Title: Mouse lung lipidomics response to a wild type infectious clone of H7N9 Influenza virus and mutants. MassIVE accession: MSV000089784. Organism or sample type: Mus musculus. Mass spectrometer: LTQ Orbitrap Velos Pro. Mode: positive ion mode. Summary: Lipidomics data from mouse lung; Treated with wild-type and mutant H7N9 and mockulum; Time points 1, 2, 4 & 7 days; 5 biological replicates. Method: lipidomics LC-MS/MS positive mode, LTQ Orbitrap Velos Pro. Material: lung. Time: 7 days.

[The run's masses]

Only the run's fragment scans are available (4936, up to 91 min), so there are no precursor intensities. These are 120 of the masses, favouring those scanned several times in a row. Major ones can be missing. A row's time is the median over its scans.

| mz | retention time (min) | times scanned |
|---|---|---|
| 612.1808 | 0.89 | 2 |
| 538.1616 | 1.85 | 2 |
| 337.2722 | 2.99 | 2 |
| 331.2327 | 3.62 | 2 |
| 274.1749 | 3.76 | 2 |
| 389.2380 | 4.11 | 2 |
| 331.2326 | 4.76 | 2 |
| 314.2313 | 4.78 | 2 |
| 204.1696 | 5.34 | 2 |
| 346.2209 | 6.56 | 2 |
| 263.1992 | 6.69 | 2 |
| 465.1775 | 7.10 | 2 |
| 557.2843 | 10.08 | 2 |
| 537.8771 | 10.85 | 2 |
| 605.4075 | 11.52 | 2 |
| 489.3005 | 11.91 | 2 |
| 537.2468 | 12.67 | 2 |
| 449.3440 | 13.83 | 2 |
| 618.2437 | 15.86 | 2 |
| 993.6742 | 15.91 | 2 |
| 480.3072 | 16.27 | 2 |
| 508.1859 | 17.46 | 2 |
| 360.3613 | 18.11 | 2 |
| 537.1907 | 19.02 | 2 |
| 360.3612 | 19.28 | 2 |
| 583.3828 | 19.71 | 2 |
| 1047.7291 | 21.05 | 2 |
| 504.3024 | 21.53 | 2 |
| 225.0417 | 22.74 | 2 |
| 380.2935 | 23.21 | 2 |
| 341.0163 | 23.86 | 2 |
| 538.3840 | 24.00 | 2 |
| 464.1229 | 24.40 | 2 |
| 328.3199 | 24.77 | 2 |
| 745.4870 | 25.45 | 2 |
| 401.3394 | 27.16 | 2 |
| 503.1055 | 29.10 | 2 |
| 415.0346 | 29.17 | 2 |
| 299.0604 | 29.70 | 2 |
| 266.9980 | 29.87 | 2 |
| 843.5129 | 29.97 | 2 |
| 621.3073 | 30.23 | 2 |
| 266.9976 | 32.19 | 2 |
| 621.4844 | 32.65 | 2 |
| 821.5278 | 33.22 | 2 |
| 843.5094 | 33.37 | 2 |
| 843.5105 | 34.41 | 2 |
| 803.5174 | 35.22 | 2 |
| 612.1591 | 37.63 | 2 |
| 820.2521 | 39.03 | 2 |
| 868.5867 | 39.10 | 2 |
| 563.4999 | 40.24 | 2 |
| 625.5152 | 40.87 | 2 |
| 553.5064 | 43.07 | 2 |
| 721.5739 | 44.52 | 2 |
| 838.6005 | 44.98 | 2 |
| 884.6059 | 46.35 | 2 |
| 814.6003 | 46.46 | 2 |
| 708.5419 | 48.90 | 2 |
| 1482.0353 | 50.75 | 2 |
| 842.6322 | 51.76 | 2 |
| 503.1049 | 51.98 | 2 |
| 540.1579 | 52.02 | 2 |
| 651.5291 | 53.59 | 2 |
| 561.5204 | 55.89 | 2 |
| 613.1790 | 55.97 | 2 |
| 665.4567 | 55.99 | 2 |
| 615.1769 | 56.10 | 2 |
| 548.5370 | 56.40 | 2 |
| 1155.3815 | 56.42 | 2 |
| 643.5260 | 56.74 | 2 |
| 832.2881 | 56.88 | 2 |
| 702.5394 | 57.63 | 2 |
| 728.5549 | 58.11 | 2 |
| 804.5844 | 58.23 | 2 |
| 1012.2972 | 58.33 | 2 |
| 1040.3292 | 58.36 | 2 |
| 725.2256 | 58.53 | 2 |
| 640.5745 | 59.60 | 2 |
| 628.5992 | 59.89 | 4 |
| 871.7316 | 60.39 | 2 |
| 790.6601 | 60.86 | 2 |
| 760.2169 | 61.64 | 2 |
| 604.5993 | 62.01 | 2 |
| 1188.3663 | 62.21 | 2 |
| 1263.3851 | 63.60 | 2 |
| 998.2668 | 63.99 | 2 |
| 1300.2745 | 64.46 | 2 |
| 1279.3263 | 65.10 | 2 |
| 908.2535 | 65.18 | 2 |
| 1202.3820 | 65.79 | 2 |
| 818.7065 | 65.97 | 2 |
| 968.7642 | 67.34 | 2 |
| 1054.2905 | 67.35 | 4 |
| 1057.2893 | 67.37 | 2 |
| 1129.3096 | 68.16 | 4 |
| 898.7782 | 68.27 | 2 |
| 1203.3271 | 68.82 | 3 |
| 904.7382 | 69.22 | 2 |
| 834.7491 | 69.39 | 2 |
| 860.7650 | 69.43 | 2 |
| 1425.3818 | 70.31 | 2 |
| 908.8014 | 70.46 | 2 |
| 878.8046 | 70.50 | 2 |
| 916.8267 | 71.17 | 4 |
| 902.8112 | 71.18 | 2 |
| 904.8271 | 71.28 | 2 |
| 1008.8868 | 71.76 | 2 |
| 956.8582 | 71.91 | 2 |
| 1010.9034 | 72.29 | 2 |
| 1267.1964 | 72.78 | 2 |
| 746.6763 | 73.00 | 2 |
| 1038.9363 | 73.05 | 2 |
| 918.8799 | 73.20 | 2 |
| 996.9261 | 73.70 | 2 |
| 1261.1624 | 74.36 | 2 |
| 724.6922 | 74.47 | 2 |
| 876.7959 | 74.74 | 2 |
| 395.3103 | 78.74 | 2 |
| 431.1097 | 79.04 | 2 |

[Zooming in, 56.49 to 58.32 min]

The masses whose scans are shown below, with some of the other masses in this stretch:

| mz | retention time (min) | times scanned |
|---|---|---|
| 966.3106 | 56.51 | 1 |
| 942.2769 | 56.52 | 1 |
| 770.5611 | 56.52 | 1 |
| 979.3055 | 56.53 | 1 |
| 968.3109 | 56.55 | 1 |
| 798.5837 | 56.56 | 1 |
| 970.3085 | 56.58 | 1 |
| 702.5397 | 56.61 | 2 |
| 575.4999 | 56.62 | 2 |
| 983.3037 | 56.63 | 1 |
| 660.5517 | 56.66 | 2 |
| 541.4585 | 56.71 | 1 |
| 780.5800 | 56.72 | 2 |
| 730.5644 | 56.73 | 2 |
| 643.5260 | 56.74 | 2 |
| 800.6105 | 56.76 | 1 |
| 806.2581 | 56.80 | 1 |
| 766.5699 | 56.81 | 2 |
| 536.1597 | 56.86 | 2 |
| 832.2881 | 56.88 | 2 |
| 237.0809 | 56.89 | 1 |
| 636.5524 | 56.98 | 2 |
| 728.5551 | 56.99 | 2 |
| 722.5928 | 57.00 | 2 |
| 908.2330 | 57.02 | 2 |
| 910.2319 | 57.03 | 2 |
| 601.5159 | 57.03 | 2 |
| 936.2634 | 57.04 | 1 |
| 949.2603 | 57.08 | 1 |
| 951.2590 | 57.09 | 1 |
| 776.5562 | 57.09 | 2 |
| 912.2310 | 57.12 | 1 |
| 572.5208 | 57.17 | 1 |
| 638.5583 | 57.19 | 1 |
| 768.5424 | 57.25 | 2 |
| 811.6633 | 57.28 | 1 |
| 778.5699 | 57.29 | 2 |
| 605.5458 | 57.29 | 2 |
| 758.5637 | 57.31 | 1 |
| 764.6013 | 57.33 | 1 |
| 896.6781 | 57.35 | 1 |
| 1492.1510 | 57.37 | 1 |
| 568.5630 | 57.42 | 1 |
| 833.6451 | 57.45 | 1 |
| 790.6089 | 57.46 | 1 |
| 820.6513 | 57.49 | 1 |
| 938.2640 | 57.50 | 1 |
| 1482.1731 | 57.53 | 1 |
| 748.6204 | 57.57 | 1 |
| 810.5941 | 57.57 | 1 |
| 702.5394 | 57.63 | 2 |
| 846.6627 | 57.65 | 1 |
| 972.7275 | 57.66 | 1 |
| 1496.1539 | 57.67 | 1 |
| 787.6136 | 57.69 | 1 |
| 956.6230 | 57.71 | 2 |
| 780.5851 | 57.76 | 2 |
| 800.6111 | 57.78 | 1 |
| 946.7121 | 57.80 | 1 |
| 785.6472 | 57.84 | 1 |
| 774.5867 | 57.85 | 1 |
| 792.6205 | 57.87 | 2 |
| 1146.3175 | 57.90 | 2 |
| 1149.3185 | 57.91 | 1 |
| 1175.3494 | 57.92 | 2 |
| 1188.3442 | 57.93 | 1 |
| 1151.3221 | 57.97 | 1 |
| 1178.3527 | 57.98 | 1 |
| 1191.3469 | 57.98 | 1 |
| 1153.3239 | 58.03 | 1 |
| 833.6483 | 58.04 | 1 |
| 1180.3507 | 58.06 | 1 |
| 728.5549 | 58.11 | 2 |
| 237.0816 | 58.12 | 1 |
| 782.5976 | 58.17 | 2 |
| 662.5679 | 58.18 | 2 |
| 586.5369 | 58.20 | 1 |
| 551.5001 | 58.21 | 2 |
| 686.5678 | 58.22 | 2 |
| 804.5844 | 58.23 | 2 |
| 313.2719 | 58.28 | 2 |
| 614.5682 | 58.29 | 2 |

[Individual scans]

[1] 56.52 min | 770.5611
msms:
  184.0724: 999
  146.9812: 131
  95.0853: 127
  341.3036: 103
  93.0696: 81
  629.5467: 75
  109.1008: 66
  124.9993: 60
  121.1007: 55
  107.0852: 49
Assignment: Ion formula probably C43H81NO8P+. This scan alone may not settle the call.
Peaks: 629.5467 C41H73O4+; 341.3036 C21H41O3+; 184.0724 C5H15NO4P+; 124.9993 C2H6O4P+; 121.1007 C9H13+; 109.1008 C8H13+; 107.0852 C8H11+; 95.0853 C7H11+; 93.0696 C7H9+

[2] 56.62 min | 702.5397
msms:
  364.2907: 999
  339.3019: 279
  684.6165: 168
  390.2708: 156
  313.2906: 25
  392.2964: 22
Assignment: Ion formula probably C39H77NO7P+. This scan alone may not settle the call.

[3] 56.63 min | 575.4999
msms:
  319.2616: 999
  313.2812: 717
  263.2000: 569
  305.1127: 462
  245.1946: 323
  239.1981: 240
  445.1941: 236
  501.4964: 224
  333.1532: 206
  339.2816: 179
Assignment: Ion formula probably C37H67O4+. Some main peaks are unassigned, so the spectrum may be mixed.

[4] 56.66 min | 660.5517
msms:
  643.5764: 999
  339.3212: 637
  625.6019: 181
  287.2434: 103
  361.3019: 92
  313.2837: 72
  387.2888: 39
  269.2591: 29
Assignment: Composition C41H74NO5+; not identified further. This scan alone may not settle the call. Some main peaks are unassigned, so the spectrum may be mixed.

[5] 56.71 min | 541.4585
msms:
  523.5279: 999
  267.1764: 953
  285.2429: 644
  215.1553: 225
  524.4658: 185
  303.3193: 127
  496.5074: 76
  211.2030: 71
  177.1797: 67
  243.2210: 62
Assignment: Composition C36H61O3+; not identified further. This scan alone may not settle the call.

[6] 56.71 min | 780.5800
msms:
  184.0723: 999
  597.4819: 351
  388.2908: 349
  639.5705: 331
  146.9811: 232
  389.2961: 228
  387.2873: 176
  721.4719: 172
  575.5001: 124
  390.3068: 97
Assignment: No confident match or formula.

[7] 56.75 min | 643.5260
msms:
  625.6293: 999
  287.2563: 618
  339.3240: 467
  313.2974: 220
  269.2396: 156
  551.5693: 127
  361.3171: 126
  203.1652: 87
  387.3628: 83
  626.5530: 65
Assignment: Composition C41H71O5+; not identified further. This scan alone may not settle the call. Some main peaks are unassigned, so the spectrum may be mixed.

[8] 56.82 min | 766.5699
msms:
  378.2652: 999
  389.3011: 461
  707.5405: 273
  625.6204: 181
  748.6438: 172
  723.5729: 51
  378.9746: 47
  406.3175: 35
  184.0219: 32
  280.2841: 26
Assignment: Composition C44H81NO7P+; not identified further. This scan alone may not settle the call.

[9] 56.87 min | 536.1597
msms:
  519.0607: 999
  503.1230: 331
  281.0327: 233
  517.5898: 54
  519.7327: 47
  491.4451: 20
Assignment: Likely siloxane background ion. This scan alone may not settle the call.

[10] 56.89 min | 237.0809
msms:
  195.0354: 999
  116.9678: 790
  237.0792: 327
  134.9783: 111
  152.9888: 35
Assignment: Likely inorganic or metal-containing ion.

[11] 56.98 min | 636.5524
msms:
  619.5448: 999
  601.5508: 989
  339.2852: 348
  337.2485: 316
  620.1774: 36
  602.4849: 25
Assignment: Composition C39H74NO5+; not identified further. This scan alone may not settle the call. Some main peaks are unassigned, so the spectrum may be mixed.

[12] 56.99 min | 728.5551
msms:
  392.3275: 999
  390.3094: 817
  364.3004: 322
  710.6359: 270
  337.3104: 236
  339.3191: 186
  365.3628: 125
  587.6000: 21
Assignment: Composition C41H79NO7P+; not identified further. This scan alone may not settle the call.

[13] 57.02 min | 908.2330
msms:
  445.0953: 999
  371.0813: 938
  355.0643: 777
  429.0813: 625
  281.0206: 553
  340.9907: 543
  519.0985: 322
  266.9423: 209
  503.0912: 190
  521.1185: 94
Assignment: Likely siloxane background ion. This scan alone may not settle the call.

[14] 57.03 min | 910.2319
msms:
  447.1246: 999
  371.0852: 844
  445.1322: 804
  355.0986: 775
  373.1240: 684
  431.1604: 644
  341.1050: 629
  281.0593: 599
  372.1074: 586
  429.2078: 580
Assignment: Likely siloxane background ion. This scan alone may not settle the call.

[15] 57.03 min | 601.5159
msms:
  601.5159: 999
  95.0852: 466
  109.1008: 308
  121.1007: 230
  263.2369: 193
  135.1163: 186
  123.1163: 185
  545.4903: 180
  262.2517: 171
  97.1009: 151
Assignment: Ion formula probably C39H69O4+.
Peaks: 601.5159 C39H69O4+ precursor; 545.4903 C36H65O3+; 263.2369 C18H31O+; 135.1163 C10H15+; 123.1163 C9H15+; 121.1007 C9H13+; 109.1008 C8H13+; 97.1009 C7H13+; 95.0852 C7H11+

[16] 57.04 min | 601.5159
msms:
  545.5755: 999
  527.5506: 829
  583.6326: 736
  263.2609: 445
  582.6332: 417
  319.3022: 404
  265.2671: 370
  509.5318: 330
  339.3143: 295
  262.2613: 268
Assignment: Ion formula probably C39H69O4+. Some main peaks are unassigned, so the spectrum may be mixed.

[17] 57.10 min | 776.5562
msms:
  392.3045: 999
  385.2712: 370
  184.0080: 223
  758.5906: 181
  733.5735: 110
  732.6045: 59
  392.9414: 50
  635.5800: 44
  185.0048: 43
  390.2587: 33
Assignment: Composition C45H79NO7P+; not identified further. Likely class: Glycerophospholipids. This scan alone may not settle the call.

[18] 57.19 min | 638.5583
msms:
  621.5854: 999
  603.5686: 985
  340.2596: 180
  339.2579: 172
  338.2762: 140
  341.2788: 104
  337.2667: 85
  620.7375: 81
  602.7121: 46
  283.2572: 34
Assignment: Likely inorganic or metal-containing ion. This scan alone may not settle the call.

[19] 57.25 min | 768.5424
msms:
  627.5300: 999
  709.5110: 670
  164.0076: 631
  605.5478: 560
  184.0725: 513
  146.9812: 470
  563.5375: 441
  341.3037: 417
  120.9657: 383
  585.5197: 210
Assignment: Not annotated.

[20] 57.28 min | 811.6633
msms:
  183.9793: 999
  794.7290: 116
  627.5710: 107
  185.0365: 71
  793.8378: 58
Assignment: A weak lead: SM 42:3;O2, C47H91N2O6P, [M+H]+. This ion alone may not settle the call.
Peaks: 185.0365 C8H10O3P+

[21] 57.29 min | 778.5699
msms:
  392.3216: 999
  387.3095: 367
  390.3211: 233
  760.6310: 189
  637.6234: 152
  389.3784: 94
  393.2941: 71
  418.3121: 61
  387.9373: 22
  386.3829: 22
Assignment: Composition C45H81NO7P+; not identified further. This scan alone may not settle the call.

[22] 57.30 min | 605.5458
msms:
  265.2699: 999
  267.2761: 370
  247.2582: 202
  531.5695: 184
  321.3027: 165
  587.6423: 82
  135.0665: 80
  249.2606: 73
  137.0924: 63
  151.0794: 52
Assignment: Composition C39H73O4+; not identified further. This scan alone may not settle the call.

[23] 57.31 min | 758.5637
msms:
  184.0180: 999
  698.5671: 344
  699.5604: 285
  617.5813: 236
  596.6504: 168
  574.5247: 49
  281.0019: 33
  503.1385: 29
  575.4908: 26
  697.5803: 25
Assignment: Ion formula probably C42H81NO8P+. Some main peaks are unassigned, so the spectrum may be mixed.

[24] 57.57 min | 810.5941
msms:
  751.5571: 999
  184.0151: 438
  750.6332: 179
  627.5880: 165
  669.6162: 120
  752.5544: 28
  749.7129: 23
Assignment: A weak lead: PC 38:4, C46H84NO8P, [M+H]+. This scan alone may not settle the call.
Peaks: 751.5571 C44H80O7P+; 669.6162 C45H81O3+; 627.5880 C39H79O5+; 184.0151 C7H7NO3P+

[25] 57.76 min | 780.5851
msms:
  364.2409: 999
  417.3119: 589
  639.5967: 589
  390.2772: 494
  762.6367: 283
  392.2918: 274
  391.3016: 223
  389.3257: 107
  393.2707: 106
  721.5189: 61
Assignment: Composition C45H83NO7P+; not identified further. Likely class: Glycerophospholipids. This scan alone may not settle the call.

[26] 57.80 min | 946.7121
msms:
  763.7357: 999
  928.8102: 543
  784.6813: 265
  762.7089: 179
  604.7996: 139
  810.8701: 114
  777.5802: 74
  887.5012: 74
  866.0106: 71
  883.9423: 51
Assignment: A weak lead: Hex2Cer 40:1;O2, C52H99NO13, [M+H]+. This scan alone may not settle the call.
Peaks: 784.6813 C50H90NO5+

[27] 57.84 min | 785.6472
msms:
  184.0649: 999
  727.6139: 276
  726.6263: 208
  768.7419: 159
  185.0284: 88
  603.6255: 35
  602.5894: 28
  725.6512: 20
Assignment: Ion formula probably C45H90N2O6P+. This scan alone may not settle the call.

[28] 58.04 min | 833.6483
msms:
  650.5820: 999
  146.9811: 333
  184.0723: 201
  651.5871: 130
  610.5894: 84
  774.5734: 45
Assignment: Lipid SM 42:3;O2 (C47H91N2O6P, [M+Na]+); chains and positions are not fixed.
Peaks: 774.5734 C44H82NNaO6P+; 146.9811 C2H5NaO4P+

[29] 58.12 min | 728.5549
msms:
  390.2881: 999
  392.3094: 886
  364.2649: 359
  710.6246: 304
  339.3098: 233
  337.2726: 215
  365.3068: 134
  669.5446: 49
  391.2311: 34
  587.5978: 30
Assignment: Composition C41H79NO7P+; not identified further. This scan alone may not settle the call.

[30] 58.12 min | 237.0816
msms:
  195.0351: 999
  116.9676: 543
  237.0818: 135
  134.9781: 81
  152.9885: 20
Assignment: Likely inorganic or metal-containing ion.

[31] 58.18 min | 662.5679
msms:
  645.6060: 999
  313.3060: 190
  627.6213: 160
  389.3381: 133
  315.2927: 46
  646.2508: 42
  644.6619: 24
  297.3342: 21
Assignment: Composition C41H76NO5+; not identified further. This scan alone may not settle the call. Some main peaks are unassigned, so the spectrum may be mixed.

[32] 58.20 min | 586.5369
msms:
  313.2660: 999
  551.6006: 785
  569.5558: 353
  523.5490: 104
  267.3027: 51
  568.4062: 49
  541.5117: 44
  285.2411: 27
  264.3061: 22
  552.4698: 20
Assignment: Ion formula probably C35H72NO5+. Some main peaks are unassigned, so the spectrum may be mixed.

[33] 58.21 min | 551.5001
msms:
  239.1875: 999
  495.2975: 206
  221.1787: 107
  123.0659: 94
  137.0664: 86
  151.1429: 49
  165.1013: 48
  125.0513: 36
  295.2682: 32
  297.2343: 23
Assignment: Composition C35H67O4+; not identified further. This scan alone may not settle the call.

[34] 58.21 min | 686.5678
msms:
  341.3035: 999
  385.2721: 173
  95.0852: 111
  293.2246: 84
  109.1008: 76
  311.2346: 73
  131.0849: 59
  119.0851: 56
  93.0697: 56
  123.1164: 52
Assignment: Lipid DG 18:0_22:6 (C43H72O5, [M+NH4]+), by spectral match.
Peaks: 385.2721 C25H37O3+; 341.3035 C21H41O3+; 311.2346 C22H31O+; 293.2246 C22H29+; 131.0849 C10H11+; 123.1164 C9H15+; 119.0851 C9H11+; 109.1008 C8H13+; 95.0852 C7H11+; 93.0697 C7H9+

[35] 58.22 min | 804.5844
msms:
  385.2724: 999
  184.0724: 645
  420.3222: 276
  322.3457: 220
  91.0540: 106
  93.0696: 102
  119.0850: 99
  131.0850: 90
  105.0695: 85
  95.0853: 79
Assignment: Composition C47H83NO7P+; not identified further.
Peaks: 420.3222 C22H47NO4P+; 385.2724 C25H37O3+; 322.3457 C22H44N+; 184.0724 C5H15NO4P+; 131.0850 C10H11+; 119.0850 C9H11+; 105.0695 C8H9+; 95.0853 C7H11+; 93.0696 C7H9+; 91.0540 C7H7+

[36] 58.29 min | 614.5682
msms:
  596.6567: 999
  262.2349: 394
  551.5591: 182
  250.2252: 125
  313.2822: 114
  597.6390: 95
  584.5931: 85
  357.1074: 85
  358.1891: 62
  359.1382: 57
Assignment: Ion formula probably C37H76NO5+. This scan alone may not settle the call. Some main peaks are unassigned, so the spectrum may be mixed.

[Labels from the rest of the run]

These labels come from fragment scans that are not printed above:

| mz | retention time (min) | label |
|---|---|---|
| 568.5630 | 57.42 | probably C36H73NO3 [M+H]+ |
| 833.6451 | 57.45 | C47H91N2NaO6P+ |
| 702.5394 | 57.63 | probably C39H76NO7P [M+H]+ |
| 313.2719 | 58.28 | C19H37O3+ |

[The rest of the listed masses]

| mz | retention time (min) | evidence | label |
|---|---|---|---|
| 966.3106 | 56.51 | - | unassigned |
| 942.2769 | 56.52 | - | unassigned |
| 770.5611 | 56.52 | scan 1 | tentatively C43H81NO8P+ |
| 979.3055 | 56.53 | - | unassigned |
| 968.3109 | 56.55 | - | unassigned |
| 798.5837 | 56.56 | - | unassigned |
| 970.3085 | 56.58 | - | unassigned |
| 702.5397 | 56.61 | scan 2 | tentatively C39H77NO7P+ |
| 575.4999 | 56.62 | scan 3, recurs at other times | tentatively C37H67O4+ (the spectrum may be mixed) (perhaps background, or a peak's tail) |
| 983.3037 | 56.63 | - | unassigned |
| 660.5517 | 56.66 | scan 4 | probably C41H74NO5+ (the spectrum may be mixed) |
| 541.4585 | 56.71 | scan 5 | probably C36H61O3+ |
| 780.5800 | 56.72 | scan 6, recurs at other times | unassigned (perhaps background, or a peak's tail) |
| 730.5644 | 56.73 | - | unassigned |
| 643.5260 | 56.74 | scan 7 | probably C41H71O5+ (the spectrum may be mixed) |
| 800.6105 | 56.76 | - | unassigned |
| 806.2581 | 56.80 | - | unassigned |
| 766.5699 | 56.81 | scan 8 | probably C44H81NO7P+ |
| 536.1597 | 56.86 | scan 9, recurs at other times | probably a siloxane background ion (perhaps background, or a peak's tail) |
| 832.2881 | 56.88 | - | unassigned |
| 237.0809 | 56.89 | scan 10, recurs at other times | probably an inorganic or metal-containing ion (perhaps background, or a peak's tail) |
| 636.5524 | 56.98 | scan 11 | probably C39H74NO5+ (the spectrum may be mixed) |
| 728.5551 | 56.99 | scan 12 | probably C41H79NO7P+ |
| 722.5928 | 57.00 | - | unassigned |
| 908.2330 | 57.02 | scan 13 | probably a siloxane background ion |
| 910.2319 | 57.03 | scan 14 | probably a siloxane background ion |
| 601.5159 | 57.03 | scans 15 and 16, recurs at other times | tentatively C39H69O4+ (perhaps background, or a peak's tail) |
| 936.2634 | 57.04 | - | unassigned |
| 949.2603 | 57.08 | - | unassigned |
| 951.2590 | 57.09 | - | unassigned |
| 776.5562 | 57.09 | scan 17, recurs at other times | probably C45H79NO7P+ (perhaps background, or a peak's tail) |
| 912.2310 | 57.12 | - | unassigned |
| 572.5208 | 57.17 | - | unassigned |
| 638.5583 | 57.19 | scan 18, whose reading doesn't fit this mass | unassigned |
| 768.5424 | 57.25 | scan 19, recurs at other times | unassigned (perhaps background, or a peak's tail) |
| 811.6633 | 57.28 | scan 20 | tentatively SM 42:3;O2, C47H91N2O6P [M+H]+ |
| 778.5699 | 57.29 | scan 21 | probably C45H81NO7P+ |
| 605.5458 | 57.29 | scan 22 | probably C39H73O4+ |
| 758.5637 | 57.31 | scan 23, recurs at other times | tentatively C42H81NO8P+ (the spectrum may be mixed) (perhaps background, or a peak's tail) |
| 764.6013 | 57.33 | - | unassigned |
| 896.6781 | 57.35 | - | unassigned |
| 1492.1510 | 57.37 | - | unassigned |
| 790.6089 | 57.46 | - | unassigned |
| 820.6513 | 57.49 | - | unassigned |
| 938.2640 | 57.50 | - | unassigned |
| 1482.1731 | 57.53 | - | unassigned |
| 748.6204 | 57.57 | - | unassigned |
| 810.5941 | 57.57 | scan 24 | tentatively PC 38:4, C46H84NO8P [M+H]+ |
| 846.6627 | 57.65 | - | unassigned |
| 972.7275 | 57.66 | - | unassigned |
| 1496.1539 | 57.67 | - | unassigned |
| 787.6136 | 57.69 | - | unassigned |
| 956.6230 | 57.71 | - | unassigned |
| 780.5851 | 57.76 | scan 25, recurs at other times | probably C45H83NO7P+ (perhaps background, or a peak's tail) |
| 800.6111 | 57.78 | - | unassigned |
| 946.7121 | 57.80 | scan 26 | tentatively Hex2Cer 40:1;O2, C52H99NO13 [M+H]+ |
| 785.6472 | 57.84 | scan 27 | tentatively C45H90N2O6P+ |
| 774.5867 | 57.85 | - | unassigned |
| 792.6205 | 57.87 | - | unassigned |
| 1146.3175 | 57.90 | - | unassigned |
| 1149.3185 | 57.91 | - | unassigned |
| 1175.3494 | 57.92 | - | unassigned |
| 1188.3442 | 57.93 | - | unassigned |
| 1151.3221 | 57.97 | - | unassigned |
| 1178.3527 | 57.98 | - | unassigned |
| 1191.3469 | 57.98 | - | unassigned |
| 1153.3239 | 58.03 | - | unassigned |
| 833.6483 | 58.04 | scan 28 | SM 42:3;O2, C47H91N2O6P [M+Na]+ |
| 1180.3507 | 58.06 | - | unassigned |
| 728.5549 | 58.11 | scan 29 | probably C41H79NO7P+ |
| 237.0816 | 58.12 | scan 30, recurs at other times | probably an inorganic or metal-containing ion (perhaps background, or a peak's tail) |
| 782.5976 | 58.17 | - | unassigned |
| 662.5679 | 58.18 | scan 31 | probably C41H76NO5+ (the spectrum may be mixed) |
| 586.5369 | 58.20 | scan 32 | tentatively C35H72NO5+ (the spectrum may be mixed) |
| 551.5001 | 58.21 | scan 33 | probably C35H67O4+ |
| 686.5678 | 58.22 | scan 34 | putatively DG 18:0_22:6, C43H72O5 [M+NH4]+ |
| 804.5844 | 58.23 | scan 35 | C47H83NO7P+ |
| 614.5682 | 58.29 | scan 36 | tentatively C37H76NO5+ (the spectrum may be mixed) |